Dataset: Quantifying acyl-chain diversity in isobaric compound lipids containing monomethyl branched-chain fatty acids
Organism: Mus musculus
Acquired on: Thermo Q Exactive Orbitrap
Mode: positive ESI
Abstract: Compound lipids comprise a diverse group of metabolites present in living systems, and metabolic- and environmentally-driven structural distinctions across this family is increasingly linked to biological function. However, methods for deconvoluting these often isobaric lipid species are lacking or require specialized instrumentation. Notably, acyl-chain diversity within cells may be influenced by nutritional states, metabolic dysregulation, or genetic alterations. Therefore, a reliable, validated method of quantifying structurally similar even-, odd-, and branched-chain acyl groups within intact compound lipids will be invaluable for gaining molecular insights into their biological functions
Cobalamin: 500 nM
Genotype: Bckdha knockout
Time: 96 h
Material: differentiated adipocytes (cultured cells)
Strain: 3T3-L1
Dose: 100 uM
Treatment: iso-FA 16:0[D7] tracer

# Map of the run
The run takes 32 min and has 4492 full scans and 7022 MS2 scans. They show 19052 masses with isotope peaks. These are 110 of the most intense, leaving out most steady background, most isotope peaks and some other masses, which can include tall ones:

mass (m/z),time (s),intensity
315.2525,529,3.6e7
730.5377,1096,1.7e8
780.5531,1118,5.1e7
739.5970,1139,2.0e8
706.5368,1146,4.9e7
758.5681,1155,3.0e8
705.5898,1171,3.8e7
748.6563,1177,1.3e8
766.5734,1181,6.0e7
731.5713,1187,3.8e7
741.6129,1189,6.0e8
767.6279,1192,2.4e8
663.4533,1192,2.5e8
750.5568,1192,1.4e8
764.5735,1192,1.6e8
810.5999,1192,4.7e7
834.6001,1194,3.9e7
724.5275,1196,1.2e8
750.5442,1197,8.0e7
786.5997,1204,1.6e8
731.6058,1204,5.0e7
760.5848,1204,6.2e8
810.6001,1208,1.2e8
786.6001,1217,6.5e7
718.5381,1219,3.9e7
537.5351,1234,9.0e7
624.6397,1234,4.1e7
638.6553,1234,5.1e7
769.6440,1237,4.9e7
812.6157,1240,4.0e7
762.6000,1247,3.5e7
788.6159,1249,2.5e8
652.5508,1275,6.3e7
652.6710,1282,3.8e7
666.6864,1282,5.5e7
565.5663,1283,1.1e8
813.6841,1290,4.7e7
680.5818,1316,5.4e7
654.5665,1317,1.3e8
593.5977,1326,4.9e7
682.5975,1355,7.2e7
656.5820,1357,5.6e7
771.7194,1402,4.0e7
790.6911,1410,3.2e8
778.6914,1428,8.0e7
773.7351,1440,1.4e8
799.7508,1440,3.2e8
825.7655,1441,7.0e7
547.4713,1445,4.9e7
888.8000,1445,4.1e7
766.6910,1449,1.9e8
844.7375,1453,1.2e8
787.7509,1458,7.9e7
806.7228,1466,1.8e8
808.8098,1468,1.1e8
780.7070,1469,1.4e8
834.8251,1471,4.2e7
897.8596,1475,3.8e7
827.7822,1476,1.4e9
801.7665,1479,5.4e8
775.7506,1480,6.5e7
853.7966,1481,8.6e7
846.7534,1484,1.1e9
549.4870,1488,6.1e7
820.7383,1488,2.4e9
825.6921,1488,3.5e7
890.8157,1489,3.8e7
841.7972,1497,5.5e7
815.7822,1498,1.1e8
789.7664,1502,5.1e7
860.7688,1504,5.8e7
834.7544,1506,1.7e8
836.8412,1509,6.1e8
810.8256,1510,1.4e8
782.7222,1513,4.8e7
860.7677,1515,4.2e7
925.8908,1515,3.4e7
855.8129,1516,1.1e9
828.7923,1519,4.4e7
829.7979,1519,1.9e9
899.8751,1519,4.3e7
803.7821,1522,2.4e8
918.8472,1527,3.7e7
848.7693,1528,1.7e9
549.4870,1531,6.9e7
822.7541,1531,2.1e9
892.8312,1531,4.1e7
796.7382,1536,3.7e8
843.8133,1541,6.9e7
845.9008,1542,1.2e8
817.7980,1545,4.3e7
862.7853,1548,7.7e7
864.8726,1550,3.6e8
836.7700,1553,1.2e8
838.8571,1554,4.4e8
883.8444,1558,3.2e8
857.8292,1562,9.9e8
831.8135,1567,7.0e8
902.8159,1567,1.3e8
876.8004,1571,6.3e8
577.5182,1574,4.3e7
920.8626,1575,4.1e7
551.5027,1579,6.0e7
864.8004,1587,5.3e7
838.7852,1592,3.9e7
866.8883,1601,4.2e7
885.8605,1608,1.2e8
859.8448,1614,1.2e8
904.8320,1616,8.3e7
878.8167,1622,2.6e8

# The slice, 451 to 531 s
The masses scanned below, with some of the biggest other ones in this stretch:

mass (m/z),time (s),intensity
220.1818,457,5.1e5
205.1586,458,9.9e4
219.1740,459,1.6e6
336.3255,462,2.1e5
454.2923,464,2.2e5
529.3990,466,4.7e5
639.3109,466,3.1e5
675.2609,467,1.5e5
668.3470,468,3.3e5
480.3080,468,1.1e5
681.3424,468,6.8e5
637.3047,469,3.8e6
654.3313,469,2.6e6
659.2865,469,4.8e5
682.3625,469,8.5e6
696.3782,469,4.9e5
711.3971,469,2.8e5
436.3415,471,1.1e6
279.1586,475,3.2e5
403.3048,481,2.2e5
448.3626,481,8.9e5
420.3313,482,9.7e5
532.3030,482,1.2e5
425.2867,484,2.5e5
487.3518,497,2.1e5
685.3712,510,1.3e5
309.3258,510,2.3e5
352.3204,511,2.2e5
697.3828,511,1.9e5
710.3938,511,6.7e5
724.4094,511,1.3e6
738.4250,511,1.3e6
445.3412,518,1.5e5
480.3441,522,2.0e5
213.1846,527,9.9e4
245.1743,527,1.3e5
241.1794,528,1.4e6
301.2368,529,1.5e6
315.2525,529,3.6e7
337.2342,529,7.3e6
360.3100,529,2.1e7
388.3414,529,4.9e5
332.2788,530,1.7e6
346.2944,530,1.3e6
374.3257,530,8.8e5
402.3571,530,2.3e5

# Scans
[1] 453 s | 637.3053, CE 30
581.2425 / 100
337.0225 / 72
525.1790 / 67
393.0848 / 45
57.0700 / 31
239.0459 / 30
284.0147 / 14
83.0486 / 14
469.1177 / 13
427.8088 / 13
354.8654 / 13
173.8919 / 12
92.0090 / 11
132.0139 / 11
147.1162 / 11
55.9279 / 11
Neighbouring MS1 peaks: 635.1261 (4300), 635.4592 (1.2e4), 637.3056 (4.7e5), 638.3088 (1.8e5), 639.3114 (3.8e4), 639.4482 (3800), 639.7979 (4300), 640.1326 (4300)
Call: Tentatively CC(C)(C)c1ccc(OP2(=O)OCC3(CO2)COP(=O)(Oc2ccc(C(C)(C)C)cc2C(C)(C)C)OC3)c(C(C)(C)C)c1 (C33H50O8P2, [M+H]+).
Chance of each structure for C33H50O8P2 [M+H]+:
- CC(C)(C)c1ccc(OP2(=O)OCC3(CO2)COP(=O)(Oc2ccc(C(C)(C)C)cc2C(C)(C)C)OC3)c(C(C)(C)C)c1: 0.64
- not listed: 0.36
Peak assignments:
- 57.0700 = C4H9+
- 83.0486 = C5H7O+
- 147.1162 = C11H15+
- 239.0459 = C11H12O4P+
- 337.0225 = C11H15O8P2+
- 393.0848 = C15H23O8P2+
- 469.1177 = C21H27O8P2+
- 525.1790 = C25H35O8P2+
- 581.2425 = C29H43O8P2+

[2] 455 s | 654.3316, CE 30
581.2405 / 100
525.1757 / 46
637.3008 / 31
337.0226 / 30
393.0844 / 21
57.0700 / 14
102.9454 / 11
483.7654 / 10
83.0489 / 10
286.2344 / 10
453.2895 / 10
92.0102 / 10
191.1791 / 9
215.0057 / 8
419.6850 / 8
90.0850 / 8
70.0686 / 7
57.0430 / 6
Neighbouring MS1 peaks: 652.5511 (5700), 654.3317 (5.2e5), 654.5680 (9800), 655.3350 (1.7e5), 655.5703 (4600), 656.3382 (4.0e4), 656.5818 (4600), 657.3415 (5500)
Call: Appears at about the same time as scan 1, and together they fit one molecule, C33H50O8P2, as [M+H]+ there and [M+NH4]+ here. Tentatively CC(C)(C)c1ccc(OP2(=O)OCC3(CO2)COP(=O)(Oc2ccc(C(C)(C)C)cc2C(C)(C)C)OC3)c(C(C)(C)C)c1 (C33H50O8P2, [M+NH4]+).
Chance of each structure for C33H50O8P2 [M+NH4]+:
- CC(C)(C)c1ccc(OP2(=O)OCC3(CO2)COP(=O)(Oc2ccc(C(C)(C)C)cc2C(C)(C)C)OC3)c(C(C)(C)C)c1: 0.62
- not listed: 0.38
Peak assignments:
- 57.0700 = C4H9+
- 83.0489 = C5H7O+
- 191.1791 = C14H23+
- 337.0226 = C11H15O8P2+
- 393.0844 = C15H23O8P2+
- 581.2405 = C29H43O8P2+

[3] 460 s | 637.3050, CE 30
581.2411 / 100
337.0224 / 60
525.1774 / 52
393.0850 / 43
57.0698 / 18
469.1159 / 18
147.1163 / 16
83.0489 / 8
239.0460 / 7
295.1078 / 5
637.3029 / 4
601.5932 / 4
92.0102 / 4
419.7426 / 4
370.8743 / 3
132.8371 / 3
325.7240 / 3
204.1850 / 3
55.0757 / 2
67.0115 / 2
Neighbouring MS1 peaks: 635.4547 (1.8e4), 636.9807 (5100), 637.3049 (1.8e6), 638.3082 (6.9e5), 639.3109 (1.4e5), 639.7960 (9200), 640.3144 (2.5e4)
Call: Tentatively CC(C)(C)c1ccc(OP2(=O)OCC3(CO2)COP(=O)(Oc2ccc(C(C)(C)C)cc2C(C)(C)C)OC3)c(C(C)(C)C)c1 (C33H50O8P2, [M+H]+). Class: Organic phosphoric acids and derivatives.
Chance of each structure for C33H50O8P2 [M+H]+:
- CC(C)(C)c1ccc(OP2(=O)OCC3(CO2)COP(=O)(Oc2ccc(C(C)(C)C)cc2C(C)(C)C)OC3)c(C(C)(C)C)c1: 0.65
- not listed: 0.35
Peak assignments:
- 57.0698 = C4H9+
- 83.0489 = C5H7O+
- 147.1163 = C11H15+
- 239.0460 = C11H12O4P+
- 295.1078 = C15H20O4P+
- 337.0224 = C11H15O8P2+
- 393.0850 = C15H23O8P2+
- 469.1159 = C21H27O8P2+
- 525.1774 = C25H35O8P2+
- 581.2411 = C29H43O8P2+
- 637.3029 = C33H51O8P2+ precursor

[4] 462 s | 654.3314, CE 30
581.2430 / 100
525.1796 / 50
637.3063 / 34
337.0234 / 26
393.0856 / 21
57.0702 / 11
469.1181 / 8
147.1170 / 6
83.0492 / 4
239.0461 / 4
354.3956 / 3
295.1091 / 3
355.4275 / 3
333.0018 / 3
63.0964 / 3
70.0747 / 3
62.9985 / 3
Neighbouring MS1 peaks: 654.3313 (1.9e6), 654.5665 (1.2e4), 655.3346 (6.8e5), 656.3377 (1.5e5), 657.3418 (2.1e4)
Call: Elutes with scan 1, and together they fit one molecule, C33H50O8P2, as [M+H]+ there and [M+NH4]+ here. Tentatively CC(C)(C)c1ccc(OP2(=O)OCC3(CO2)COP(=O)(Oc2ccc(C(C)(C)C)cc2C(C)(C)C)OC3)c(C(C)(C)C)c1 (C33H50O8P2, [M+NH4]+). Class: Organic phosphoric acids and derivatives.
Chance of each structure for C33H50O8P2 [M+NH4]+:
- CC(C)(C)c1ccc(OP2(=O)OCC3(CO2)COP(=O)(Oc2ccc(C(C)(C)C)cc2C(C)(C)C)OC3)c(C(C)(C)C)c1: 0.66
- not listed: 0.34
Peak assignments:
- 57.0702 = C4H9+
- 147.1170 = C11H15+
- 337.0234 = C11H15O8P2+
- 393.0856 = C15H23O8P2+
- 469.1181 = C21H27O8P2+
- 525.1796 = C25H35O8P2+
- 581.2430 = C29H43O8P2+

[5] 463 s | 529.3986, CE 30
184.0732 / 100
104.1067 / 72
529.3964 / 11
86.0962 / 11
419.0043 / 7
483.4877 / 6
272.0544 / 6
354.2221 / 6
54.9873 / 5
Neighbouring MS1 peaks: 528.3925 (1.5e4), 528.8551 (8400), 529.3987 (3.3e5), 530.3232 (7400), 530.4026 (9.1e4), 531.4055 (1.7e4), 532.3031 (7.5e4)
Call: Small ions: 104.1067 C5H14NO+, 86.0962 C5H12N+. Possible markers: 104.1067 (choline). Candidate ion formulas, none certain: C32H53N2O4+ 0.26. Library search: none.

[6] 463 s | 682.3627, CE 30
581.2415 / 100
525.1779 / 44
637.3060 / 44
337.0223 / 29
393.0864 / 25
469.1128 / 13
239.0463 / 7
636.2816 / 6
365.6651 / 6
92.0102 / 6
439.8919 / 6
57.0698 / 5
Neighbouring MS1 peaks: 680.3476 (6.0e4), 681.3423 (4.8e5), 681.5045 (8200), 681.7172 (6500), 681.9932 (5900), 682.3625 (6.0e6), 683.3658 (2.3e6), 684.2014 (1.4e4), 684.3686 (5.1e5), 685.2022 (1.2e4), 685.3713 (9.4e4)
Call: Candidate ion formulas, none certain: C35H58NO8P2+ 0.56. Top candidate: [M+H]+ of C35H57NO8P2. Assuming C35H58NO8P2+: assigned product ions: 637.3060 C33H51O8P2+, 581.2415 C29H43O8P2+, 525.1779 C25H35O8P2+, 393.0864 C15H23O8P2+, 337.0223 C11H15O8P2+, 239.0463 C11H12O4P+, 57.0698 C4H9+. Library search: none.

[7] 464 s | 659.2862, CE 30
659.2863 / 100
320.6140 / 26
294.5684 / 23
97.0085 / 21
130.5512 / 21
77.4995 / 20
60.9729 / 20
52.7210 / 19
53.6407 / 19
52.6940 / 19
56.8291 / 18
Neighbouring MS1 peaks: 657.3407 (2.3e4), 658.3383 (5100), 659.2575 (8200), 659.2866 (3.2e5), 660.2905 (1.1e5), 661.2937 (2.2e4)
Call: Comes out with scan 1, and together they fit one molecule, C33H50O8P2, as [M+H]+ there and [M+Na]+ here. The ion is then C33H50NaO8P2+.

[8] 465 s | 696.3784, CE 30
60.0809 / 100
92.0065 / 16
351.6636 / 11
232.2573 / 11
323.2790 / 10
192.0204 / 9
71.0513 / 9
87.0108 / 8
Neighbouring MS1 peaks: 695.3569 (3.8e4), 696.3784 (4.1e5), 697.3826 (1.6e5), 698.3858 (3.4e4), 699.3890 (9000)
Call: Small ions: 60.0809 C3H10N+. No confident formula. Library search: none.

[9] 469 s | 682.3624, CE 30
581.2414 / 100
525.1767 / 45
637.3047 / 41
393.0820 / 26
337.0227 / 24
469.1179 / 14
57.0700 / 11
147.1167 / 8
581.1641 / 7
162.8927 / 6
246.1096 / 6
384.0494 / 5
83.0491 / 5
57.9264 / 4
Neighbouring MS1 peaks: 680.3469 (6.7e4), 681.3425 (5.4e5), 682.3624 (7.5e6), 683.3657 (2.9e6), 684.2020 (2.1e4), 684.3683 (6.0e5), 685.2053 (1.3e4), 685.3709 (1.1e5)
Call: Mass differences fit C2H7N to 637.3047. Small ions: 147.1167 C11H15+, 57.0700 C4H9+. Candidate ion formulas, none certain: C35H56NO10S+ 0.10. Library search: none.

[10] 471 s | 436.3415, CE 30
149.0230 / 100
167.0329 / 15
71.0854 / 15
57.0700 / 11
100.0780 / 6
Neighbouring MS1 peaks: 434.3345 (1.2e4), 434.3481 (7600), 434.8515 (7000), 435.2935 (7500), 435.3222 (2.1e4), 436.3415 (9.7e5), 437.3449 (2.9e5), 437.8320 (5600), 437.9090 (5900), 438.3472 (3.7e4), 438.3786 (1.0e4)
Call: Ion C26H46NO4+, likely [M+NH4]+ of C26H42O4; structure open. Class: Benzene and substituted derivatives.
Chance of each structure for C26H42O4 [M+NH4]+:
- Dinonyl phthalate, CCCCCCCCCOC(=O)c1ccccc1C(=O)OCCCCCCCCC: 0.11
- Octyl decyl phthalate, CCCCCCCCCCOC(=O)c1ccccc1C(=O)OCCCCCCCC: 0.05
- 1-O-heptyl 2-O-undecyl benzene-1,2-dicarboxylate, CCCCCCCCCCCOC(=O)c1ccccc1C(=O)OCCCCCCC: 0.04
- bis(2-ethylheptyl) benzene-1,2-dicarboxylate, CCCCCC(CC)COC(=O)c1ccccc1C(=O)OCC(CC)CCCCC: 0.03
- not listed: 0.77
Peak assignments:
- 57.0700 = C4H9+
- 71.0854 = C5H11+
- 149.0230 = C8H5O3+
- 167.0329 = C8H7O4+

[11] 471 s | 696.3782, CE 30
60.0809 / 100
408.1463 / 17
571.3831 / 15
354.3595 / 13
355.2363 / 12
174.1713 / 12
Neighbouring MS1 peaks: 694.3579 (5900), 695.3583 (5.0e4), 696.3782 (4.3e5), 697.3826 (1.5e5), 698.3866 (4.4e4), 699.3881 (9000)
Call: Small ions: 174.1713 C7H20N5+, 60.0809 C3H10N+. No confident formula. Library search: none.

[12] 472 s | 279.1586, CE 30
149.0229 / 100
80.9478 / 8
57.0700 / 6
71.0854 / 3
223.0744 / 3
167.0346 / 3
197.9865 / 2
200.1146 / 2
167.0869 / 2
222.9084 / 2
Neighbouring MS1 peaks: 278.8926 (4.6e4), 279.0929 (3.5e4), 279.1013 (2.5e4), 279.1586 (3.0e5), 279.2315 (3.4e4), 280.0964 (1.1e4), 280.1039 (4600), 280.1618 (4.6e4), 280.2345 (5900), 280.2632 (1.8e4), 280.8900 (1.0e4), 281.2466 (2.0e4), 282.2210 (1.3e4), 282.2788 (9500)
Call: Tentatively MEHP, CCCCC(CC)COC(=O)c1ccccc1C(=O)O (C16H22O4, [M+H]+). Class: Benzene and substituted derivatives.
Chance of each structure for C16H22O4 [M+H]+:
- MEHP, CCCCC(CC)COC(=O)c1ccccc1C(=O)O: 0.65
- Octyl hydrogen phthalate, CCCCCCCCOC(=O)c1ccccc1C(=O)O: 0.04
- not listed: 0.31
Peak assignments:
- 57.0700 = C4H9+
- 149.0229 = C8H5O3+

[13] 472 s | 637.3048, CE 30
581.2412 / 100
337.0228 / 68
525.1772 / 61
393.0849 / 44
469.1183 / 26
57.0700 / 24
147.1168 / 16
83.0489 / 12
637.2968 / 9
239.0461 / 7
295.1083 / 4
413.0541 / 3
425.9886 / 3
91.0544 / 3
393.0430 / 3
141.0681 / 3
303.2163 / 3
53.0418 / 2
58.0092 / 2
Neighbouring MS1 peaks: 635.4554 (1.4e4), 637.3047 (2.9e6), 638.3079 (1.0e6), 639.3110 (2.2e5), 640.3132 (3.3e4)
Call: Tentatively CC(C)(C)c1ccc(OP2(=O)OCC3(CO2)COP(=O)(Oc2ccc(C(C)(C)C)cc2C(C)(C)C)OC3)c(C(C)(C)C)c1 (C33H50O8P2, [M+H]+). Class: Organic phosphoric acids and derivatives.
Chance of each structure for C33H50O8P2 [M+H]+:
- CC(C)(C)c1ccc(OP2(=O)OCC3(CO2)COP(=O)(Oc2ccc(C(C)(C)C)cc2C(C)(C)C)OC3)c(C(C)(C)C)c1: 0.65
- not listed: 0.35
Peak assignments:
- 57.0700 = C4H9+
- 83.0489 = C5H7O+
- 147.1168 = C11H15+
- 239.0461 = C11H12O4P+
- 295.1083 = C15H20O4P+
- 337.0228 = C11H15O8P2+
- 393.0849 = C15H23O8P2+
- 525.1772 = C25H35O8P2+
- 581.2412 = C29H43O8P2+
- 637.2968 = C33H51O8P2+ precursor

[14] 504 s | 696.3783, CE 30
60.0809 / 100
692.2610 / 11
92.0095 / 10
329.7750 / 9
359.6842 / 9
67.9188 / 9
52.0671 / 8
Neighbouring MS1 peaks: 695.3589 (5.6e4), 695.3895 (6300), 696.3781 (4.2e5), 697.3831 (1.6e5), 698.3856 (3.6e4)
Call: Small ions: 60.0809 C3H10N+. Candidate ion formulas, none certain: C32H58NO15+ 0.13. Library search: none.

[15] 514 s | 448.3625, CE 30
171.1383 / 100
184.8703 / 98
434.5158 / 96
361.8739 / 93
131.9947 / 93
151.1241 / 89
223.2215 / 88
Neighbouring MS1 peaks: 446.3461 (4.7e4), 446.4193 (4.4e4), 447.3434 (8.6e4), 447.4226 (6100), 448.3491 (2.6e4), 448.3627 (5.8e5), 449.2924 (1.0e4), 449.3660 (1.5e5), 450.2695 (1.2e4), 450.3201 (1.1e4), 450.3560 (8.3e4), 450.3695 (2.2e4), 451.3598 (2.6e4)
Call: Best ion formula, uncertain: C24H50NO6+. Much of the strong signal is not assigned to this ion.

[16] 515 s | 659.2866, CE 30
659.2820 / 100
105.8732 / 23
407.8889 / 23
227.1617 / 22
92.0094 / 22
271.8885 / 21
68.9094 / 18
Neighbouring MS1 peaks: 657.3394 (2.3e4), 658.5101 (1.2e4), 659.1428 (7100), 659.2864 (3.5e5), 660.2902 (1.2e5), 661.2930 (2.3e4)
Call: This mass peaks at the same time as that of scan 1, and the two masses fit one molecule, C33H50O8P2, as [M+H]+ there and [M+Na]+ here. That would make the ion C33H50NaO8P2+.

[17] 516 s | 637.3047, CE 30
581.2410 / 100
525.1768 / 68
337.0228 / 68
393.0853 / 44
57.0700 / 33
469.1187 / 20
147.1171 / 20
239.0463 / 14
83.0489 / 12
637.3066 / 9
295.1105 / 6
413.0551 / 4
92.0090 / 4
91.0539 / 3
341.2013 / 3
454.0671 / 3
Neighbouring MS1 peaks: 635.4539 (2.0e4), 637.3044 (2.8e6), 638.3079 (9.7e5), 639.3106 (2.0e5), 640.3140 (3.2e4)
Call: Tentatively CC(C)(C)c1ccc(OP2(=O)OCC3(CO2)COP(=O)(Oc2ccc(C(C)(C)C)cc2C(C)(C)C)OC3)c(C(C)(C)C)c1 (C33H50O8P2, [M+H]+). Class: Organic phosphoric acids and derivatives.
Chance of each structure for C33H50O8P2 [M+H]+:
- CC(C)(C)c1ccc(OP2(=O)OCC3(CO2)COP(=O)(Oc2ccc(C(C)(C)C)cc2C(C)(C)C)OC3)c(C(C)(C)C)c1: 0.65
- not listed: 0.35
Peak assignments:
- 57.0700 = C4H9+
- 83.0489 = C5H7O+
- 147.1171 = C11H15+
- 239.0463 = C11H12O4P+
- 295.1105 = C22H15O+
- 337.0228 = C11H15O8P2+
- 393.0853 = C15H23O8P2+
- 581.2410 = C29H43O8P2+
- 637.3066 = C33H51O8P2+ precursor

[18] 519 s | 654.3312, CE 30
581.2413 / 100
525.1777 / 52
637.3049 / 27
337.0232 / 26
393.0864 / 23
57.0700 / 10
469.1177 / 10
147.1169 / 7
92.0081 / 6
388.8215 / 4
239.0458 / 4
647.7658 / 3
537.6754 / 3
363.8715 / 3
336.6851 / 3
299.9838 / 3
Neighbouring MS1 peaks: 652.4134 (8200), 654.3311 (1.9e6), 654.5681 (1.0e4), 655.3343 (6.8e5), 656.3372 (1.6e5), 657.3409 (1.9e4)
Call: This mass peaks at the same time as that of scan 1, and together they fit one molecule, C33H50O8P2, as [M+H]+ there and [M+NH4]+ here. Tentatively CC(C)(C)c1ccc(OP2(=O)OCC3(CO2)COP(=O)(Oc2ccc(C(C)(C)C)cc2C(C)(C)C)OC3)c(C(C)(C)C)c1 (C33H50O8P2, [M+NH4]+). Class: Organic phosphoric acids and derivatives.
Chance of each structure for C33H50O8P2 [M+NH4]+:
- CC(C)(C)c1ccc(OP2(=O)OCC3(CO2)COP(=O)(Oc2ccc(C(C)(C)C)cc2C(C)(C)C)OC3)c(C(C)(C)C)c1: 0.65
- not listed: 0.35
Peak assignments:
- 57.0700 = C4H9+
- 147.1169 = C11H15+
- 337.0232 = C11H15O8P2+
- 393.0864 = C15H23O8P2+
- 469.1177 = C21H27O8P2+
- 525.1777 = C25H35O8P2+
- 581.2413 = C29H43O8P2+
- 637.3049 = C33H51O8P2+

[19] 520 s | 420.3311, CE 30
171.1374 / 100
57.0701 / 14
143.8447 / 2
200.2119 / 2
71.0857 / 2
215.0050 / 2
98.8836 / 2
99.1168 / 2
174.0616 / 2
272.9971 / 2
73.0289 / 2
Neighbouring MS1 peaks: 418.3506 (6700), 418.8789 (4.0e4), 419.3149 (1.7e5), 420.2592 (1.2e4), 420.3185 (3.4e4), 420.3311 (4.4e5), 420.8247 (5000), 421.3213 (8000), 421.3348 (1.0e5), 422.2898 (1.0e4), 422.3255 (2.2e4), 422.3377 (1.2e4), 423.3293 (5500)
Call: [M+NH4]+ of C22H42O6; a weak lead is Triethylene glycol bis(2-ethylhexanoate), CCCCC(CC)C(=O)OCCOCCOCCOC(=O)C(CC)CCCC or something close to it.
Chance of each structure for C22H42O6 [M+NH4]+:
- Triethylene glycol bis(2-ethylhexanoate), CCCCC(CC)C(=O)OCCOCCOCCOC(=O)C(CC)CCCC: 0.29
- not listed: 0.71
Peak assignments:
- 57.0701 = C4H9+
- 171.1374 = C10H19O2+

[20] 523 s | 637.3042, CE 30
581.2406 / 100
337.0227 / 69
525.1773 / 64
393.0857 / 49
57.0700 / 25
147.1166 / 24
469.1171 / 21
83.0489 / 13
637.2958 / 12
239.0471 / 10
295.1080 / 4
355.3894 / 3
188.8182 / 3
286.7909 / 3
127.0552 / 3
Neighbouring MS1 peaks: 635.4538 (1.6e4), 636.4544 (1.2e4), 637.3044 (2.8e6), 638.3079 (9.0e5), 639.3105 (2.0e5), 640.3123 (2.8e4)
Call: Tentatively CC(C)(C)c1ccc(OP2(=O)OCC3(CO2)COP(=O)(Oc2ccc(C(C)(C)C)cc2C(C)(C)C)OC3)c(C(C)(C)C)c1 (C33H50O8P2, [M+H]+). Class: Organic phosphoric acids and derivatives.
Chance of each structure for C33H50O8P2 [M+H]+:
- CC(C)(C)c1ccc(OP2(=O)OCC3(CO2)COP(=O)(Oc2ccc(C(C)(C)C)cc2C(C)(C)C)OC3)c(C(C)(C)C)c1: 0.65
- not listed: 0.35
Peak assignments:
- 57.0700 = C4H9+
- 83.0489 = C5H7O+
- 147.1166 = C11H15+
- 239.0471 = C11H12O4P+
- 295.1080 = C15H20O4P+
- 337.0227 = C11H15O8P2+
- 393.0857 = C15H23O8P2+
- 469.1171 = C21H27O8P2+
- 525.1773 = C25H35O8P2+
- 581.2406 = C29H43O8P2+

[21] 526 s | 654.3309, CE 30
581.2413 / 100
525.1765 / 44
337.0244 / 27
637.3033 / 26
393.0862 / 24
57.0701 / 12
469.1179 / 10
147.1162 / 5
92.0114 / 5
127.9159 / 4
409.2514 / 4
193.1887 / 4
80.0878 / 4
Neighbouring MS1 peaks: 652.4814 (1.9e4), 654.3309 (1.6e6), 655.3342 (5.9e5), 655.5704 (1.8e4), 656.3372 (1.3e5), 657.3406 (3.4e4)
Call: This mass peaks at the same time as that of scan 1, and the two masses fit one molecule, C33H50O8P2, as [M+H]+ there and [M+NH4]+ here. Tentatively CC(C)(C)c1ccc(OP2(=O)OCC3(CO2)COP(=O)(Oc2ccc(C(C)(C)C)cc2C(C)(C)C)OC3)c(C(C)(C)C)c1 (C33H50O8P2, [M+NH4]+). Class: Organic phosphoric acids and derivatives.
Chance of each structure for C33H50O8P2 [M+NH4]+:
- CC(C)(C)c1ccc(OP2(=O)OCC3(CO2)COP(=O)(Oc2ccc(C(C)(C)C)cc2C(C)(C)C)OC3)c(C(C)(C)C)c1: 0.65
- not listed: 0.35
Peak assignments:
- 57.0701 = C4H9+
- 147.1162 = C11H15+
- 337.0244 = C18H10O5P+
- 393.0862 = C15H23O8P2+
- 469.1179 = C21H27O8P2+
- 581.2413 = C29H43O8P2+
- 637.3033 = C33H51O8P2+

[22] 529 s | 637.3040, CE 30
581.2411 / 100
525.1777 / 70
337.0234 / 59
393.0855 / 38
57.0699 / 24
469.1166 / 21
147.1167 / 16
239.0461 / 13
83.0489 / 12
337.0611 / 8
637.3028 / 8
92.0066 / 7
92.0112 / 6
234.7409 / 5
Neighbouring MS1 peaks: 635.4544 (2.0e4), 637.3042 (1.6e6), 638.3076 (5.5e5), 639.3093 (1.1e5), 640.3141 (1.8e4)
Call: Tentatively CC(C)(C)c1ccc(OP2(=O)OCC3(CO2)COP(=O)(Oc2ccc(C(C)(C)C)cc2C(C)(C)C)OC3)c(C(C)(C)C)c1 (C33H50O8P2, [M+H]+). Class: Organic phosphoric acids and derivatives.
Chance of each structure for C33H50O8P2 [M+H]+:
- CC(C)(C)c1ccc(OP2(=O)OCC3(CO2)COP(=O)(Oc2ccc(C(C)(C)C)cc2C(C)(C)C)OC3)c(C(C)(C)C)c1: 0.65
- not listed: 0.35
Peak assignments:
- 57.0699 = C4H9+
- 83.0489 = C5H7O+
- 147.1167 = C11H15+
- 239.0461 = C11H12O4P+
- 337.0234 = C11H15O8P2+
- 337.0611 = C19H14O4P+
- 393.0855 = C15H23O8P2+
- 469.1166 = C21H27O8P2+
- 525.1777 = C25H35O8P2+
- 581.2411 = C29H43O8P2+
- 637.3028 = C33H51O8P2+ precursor

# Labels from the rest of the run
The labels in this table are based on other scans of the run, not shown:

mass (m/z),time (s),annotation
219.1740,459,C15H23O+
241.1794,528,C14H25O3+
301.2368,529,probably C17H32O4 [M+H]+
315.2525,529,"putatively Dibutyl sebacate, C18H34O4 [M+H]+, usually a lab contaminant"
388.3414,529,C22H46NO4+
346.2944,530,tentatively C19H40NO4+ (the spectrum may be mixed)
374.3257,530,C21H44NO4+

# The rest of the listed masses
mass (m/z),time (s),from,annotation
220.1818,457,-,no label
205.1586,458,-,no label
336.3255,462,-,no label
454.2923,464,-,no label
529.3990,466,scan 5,no label
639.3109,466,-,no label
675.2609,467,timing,"probably [M+K]+ of the molecule that gives 637.3047 (C33H50O8P2), usually a lab contaminant"
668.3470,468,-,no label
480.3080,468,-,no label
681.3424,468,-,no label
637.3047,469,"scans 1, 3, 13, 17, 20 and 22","tentatively CC(C)(C)c1ccc(OP2(=O)OCC3(CO2)COP(=O)(Oc2ccc(C(C)(C)C)cc2C(C)(C)C)OC3)c(C(C)(C)C)c1, C33H50O8P2 [M+H]+, usually a lab contaminant"
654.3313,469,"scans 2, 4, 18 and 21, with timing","probably [M+NH4]+ of the molecule that gives 637.3047 (C33H50O8P2), usually a lab contaminant"
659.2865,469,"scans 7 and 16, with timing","probably [M+Na]+ of the molecule that gives 637.3047 (C33H50O8P2), usually a lab contaminant"
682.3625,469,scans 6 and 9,no label
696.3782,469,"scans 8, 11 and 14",no label
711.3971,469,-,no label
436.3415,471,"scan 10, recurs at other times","probably C26H42O4 [M+NH4]+ (perhaps background, or a peak's tail)"
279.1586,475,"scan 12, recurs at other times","tentatively MEHP, C16H22O4 [M+H]+, usually a lab contaminant (perhaps background, or a peak's tail)"
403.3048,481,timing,"probably [M+H]+ of the molecule that gives 420.3313 (tentatively Triethylene glycol bis(2-ethylhexanoate) or an isomer), usually a lab contaminant"
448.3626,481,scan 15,tentatively C24H50NO6+ (the spectrum may be mixed)
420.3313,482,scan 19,"tentatively Triethylene glycol bis(2-ethylhexanoate) or an isomer, C22H42O6 [M+NH4]+, usually a lab contaminant"
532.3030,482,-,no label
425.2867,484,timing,"probably [M+Na]+ of the molecule that gives 420.3313 (tentatively Triethylene glycol bis(2-ethylhexanoate) or an isomer), usually a lab contaminant"
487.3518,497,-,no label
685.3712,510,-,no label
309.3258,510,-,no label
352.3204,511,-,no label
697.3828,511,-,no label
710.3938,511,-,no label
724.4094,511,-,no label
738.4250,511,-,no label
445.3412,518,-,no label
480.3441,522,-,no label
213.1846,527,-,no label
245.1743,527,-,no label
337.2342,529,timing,"probably [M+Na]+ of the molecule that gives 315.2525 (putatively Dibutyl sebacate), usually a lab contaminant"
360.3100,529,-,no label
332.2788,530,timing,"probably [M+NH4]+ of the molecule that gives 315.2525 (putatively Dibutyl sebacate), usually a lab contaminant"
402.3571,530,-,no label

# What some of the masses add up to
- At 469 s, 4 masses probably come from one molecule, tentatively CC(C)(C)c1ccc(OP2(=O)OCC3(CO2)COP(=O)(Oc2ccc(C(C)(C)C)cc2C(C)(C)C)OC3)c(C(C)(C)C)c1 (C33H50O8P2), usually a lab contaminant: 637.3047 [M+H]+, 659.2865 [M+Na]+, 654.3313 [M+NH4]+ and 675.2609 [M+K]+.
- At 482 s, 3 masses probably come from one molecule, tentatively Triethylene glycol bis(2-ethylhexanoate) or an isomer (C22H42O6), usually a lab contaminant: 420.3313 [M+NH4]+, 403.3048 [M+H]+ and 425.2867 [M+Na]+.
- At 529 s, 3 masses probably come from one molecule, putatively Dibutyl sebacate (C18H34O4), usually a lab contaminant: 315.2525 [M+H]+, 337.2342 [M+Na]+ and 332.2788 [M+NH4]+.